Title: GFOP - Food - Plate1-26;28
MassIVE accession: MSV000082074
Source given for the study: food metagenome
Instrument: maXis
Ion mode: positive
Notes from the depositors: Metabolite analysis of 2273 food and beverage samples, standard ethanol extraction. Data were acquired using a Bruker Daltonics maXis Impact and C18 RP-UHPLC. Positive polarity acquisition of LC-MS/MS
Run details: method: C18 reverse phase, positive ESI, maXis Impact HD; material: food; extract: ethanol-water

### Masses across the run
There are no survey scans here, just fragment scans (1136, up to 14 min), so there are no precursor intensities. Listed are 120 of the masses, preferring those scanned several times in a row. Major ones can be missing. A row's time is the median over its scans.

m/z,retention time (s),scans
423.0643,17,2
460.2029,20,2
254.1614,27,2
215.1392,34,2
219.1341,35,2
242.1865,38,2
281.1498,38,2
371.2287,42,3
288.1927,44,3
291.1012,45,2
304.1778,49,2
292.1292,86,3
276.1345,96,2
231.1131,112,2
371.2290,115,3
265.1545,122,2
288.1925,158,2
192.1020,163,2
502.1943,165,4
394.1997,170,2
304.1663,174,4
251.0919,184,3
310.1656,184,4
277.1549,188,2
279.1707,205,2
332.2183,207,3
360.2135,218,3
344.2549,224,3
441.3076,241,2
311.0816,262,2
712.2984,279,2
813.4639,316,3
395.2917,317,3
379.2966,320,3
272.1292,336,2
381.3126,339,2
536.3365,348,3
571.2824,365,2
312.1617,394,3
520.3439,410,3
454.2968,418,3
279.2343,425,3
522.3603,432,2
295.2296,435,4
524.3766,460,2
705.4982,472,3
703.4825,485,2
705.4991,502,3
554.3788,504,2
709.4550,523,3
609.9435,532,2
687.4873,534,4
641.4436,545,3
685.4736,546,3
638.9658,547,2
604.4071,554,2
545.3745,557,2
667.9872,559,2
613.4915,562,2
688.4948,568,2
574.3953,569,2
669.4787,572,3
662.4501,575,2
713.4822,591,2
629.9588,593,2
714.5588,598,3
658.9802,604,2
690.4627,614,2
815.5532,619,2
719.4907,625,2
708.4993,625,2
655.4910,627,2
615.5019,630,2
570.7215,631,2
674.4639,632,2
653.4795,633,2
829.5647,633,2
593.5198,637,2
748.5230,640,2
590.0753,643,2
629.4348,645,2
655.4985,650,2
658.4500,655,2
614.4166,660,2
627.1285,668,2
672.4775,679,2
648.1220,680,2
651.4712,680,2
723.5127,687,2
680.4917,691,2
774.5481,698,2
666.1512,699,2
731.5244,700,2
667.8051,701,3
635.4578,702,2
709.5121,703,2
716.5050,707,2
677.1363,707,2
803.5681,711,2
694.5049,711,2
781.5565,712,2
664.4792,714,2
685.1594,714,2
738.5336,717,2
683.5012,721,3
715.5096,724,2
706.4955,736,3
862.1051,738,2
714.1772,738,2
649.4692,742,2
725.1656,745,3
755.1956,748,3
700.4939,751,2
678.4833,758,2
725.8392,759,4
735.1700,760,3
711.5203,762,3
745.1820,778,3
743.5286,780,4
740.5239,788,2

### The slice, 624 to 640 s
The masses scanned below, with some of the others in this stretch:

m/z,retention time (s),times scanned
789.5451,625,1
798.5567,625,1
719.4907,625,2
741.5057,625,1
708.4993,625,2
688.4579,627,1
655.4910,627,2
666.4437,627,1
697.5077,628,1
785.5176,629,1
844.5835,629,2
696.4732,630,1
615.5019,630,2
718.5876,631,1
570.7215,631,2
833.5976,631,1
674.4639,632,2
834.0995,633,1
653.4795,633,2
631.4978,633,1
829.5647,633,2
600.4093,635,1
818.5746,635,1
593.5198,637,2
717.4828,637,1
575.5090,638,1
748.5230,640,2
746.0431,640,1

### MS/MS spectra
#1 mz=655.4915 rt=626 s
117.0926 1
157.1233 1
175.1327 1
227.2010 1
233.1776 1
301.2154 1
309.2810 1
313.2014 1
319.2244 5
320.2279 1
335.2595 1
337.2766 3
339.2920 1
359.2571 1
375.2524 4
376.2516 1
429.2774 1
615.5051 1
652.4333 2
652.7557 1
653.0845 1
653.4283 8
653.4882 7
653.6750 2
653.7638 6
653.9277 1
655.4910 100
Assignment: Tentative composition C39H68NaO6+. A better scan would help confirm this.

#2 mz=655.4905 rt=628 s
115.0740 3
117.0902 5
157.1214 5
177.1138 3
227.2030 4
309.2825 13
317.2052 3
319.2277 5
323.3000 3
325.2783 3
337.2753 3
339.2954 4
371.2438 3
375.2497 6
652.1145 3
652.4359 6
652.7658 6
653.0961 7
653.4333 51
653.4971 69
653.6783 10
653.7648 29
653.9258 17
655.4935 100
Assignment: Tentative composition C39H68NaO6+. A better scan would help confirm this. Much of the strong signal is not assigned to this ion.

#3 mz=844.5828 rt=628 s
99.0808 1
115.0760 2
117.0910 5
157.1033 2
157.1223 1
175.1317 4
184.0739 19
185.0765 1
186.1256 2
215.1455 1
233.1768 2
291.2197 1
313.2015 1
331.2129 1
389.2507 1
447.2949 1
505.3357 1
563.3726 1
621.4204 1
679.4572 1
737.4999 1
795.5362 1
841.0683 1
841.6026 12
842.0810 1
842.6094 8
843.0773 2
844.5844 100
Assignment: Tentative composition C49H83NO8P+. A better scan would help confirm this.

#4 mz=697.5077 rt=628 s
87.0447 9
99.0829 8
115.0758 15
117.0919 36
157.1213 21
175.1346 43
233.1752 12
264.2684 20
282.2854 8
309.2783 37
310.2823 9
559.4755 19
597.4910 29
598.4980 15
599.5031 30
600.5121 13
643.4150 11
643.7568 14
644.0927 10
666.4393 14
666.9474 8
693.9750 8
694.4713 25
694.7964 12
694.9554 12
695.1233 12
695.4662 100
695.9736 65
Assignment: Small ions: 117.0919 C6H13O2+, 87.0447 C4H7O2+.

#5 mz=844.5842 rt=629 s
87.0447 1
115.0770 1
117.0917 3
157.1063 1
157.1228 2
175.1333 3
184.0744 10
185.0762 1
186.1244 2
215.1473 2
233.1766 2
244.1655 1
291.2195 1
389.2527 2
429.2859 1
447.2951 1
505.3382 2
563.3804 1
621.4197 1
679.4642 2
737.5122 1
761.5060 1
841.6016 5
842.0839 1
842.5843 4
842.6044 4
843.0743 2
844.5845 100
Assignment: Tentative composition C49H83NO8P+. A better scan would help confirm this.

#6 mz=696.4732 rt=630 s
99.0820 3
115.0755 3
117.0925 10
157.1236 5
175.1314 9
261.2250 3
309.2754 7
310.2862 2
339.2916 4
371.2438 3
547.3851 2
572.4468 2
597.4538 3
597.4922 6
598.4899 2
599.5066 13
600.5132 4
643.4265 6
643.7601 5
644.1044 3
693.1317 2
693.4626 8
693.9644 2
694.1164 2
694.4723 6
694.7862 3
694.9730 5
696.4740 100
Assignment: Small ions: 157.1236 C9H17O2+, 117.0925 C6H13O2+.

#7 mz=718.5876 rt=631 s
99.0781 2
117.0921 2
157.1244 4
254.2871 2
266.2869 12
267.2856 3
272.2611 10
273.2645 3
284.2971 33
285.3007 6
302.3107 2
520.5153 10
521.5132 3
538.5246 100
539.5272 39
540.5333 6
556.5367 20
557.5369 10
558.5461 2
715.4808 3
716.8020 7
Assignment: Likely the lipid HexCer 34:0;O3 (C40H79NO9, [M+H]+).
Peak assignments: 266.2869: C18H36N+; 272.2611: C16H34NO2+; 284.2971: C18H38NO+; 538.5246: C34H68NO3+

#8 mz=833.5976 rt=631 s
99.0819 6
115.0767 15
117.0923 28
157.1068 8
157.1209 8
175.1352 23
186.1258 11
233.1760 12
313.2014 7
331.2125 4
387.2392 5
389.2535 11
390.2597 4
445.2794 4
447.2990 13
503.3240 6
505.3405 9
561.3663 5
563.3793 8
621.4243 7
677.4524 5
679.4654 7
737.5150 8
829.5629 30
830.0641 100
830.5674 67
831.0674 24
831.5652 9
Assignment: Small ions: 117.0923 C6H13O2+, 115.0767 C6H11O2+, 99.0819 C6H11O+.

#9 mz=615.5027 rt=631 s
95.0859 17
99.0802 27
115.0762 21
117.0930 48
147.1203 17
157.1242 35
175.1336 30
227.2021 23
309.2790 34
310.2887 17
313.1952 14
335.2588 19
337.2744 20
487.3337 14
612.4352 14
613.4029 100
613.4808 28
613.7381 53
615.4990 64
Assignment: The ion is C39H67O5+. A better scan would help confirm this.

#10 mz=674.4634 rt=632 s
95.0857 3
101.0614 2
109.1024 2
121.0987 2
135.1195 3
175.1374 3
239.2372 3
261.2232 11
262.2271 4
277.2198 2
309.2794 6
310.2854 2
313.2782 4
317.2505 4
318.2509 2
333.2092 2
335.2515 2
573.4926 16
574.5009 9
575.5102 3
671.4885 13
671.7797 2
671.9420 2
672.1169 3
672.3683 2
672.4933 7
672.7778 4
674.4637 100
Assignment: Small ions: 109.1024 C8H13+, 95.0857 C7H11+.

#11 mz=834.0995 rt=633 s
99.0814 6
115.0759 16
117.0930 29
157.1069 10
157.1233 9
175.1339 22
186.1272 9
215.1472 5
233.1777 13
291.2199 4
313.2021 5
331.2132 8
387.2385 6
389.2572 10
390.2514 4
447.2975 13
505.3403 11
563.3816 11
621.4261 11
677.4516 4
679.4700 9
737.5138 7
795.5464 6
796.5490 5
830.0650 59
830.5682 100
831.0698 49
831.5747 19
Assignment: Small ions: 157.1233 C9H17O2+, 99.0814 C6H11O+.

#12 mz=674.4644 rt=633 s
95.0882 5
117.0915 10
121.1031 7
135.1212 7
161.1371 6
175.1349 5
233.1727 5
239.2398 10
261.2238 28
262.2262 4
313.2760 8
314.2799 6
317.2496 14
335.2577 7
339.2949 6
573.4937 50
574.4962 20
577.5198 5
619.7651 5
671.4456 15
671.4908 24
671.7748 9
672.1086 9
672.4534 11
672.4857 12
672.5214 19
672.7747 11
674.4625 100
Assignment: Tentative composition C39H64NO8+. The call may need more than this one scan.

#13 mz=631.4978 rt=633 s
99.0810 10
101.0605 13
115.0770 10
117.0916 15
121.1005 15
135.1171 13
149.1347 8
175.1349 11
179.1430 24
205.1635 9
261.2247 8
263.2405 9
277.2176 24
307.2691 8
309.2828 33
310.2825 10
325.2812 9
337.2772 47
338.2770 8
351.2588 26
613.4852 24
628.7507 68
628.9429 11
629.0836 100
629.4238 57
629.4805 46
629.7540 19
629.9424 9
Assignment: The ion is C39H67O6+. A better scan would help confirm this.

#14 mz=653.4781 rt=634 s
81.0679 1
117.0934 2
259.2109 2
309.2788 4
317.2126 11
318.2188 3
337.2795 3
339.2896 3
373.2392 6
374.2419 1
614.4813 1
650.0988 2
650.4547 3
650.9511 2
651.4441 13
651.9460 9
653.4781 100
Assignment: Tentative composition C39H66NaO6+. A better scan would help confirm this.

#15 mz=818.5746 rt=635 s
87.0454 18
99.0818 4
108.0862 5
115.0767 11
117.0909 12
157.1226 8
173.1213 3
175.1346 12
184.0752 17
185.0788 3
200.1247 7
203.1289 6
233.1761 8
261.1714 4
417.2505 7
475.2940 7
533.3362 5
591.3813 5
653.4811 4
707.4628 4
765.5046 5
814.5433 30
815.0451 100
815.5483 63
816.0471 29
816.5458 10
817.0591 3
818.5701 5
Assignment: Small ions: 115.0767 C6H11O2+, 87.0454 C4H7O2+.

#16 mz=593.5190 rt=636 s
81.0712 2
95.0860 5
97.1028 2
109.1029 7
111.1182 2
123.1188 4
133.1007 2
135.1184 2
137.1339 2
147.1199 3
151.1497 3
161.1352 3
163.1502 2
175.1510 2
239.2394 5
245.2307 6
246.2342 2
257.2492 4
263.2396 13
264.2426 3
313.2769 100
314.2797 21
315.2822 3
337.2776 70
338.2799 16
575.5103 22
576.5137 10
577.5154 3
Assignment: Neutral losses: H2O to 575.5103. Small ions: 95.0860 C7H11+.

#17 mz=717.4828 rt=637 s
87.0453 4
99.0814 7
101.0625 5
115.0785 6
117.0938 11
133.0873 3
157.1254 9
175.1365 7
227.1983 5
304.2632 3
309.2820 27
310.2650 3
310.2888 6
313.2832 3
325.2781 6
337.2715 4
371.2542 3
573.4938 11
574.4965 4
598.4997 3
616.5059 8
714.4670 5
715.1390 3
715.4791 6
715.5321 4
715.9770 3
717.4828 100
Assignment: Small ions: 99.0814 C6H11O+, 87.0453 C4H7O2+.

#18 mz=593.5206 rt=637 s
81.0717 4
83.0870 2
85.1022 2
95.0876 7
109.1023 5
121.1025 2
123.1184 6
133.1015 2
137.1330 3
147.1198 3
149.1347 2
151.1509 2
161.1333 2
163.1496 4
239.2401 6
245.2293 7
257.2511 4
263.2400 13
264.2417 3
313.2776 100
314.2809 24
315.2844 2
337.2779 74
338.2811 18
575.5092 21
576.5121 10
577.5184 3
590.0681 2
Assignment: Neutral losses: H2O to 575.5092. Small ions: 123.1184 C9H15+.

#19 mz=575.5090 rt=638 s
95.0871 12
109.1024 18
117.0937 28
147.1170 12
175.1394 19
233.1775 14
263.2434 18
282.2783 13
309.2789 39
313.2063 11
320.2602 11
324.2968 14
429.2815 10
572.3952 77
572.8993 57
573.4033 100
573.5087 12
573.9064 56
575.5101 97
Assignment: Tentative composition C37H67O4+. A better scan would help confirm this. Much of the strong signal is not assigned to this ion.

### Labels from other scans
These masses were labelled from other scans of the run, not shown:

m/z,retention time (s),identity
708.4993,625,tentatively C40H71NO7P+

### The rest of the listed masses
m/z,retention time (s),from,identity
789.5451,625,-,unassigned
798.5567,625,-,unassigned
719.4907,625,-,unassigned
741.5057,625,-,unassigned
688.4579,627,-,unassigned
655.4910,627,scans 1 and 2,tentatively C39H68NaO6+
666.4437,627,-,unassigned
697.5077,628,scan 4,unassigned
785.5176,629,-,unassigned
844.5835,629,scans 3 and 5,tentatively C49H83NO8P+
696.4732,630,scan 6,unassigned
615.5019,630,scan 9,probably C39H67O5+
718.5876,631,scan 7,"likely HexCer 34:0;O3, C40H79NO9 [M+H]+"
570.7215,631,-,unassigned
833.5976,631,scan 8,unassigned
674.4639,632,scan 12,tentatively C39H64NO8+
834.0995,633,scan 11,unassigned
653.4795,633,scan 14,tentatively C39H66NaO6+
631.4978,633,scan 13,probably C39H67O6+
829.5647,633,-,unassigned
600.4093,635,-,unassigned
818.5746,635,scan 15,unassigned
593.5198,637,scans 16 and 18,unassigned
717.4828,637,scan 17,unassigned
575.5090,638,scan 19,tentatively C37H67O4+ (the spectrum may be mixed)
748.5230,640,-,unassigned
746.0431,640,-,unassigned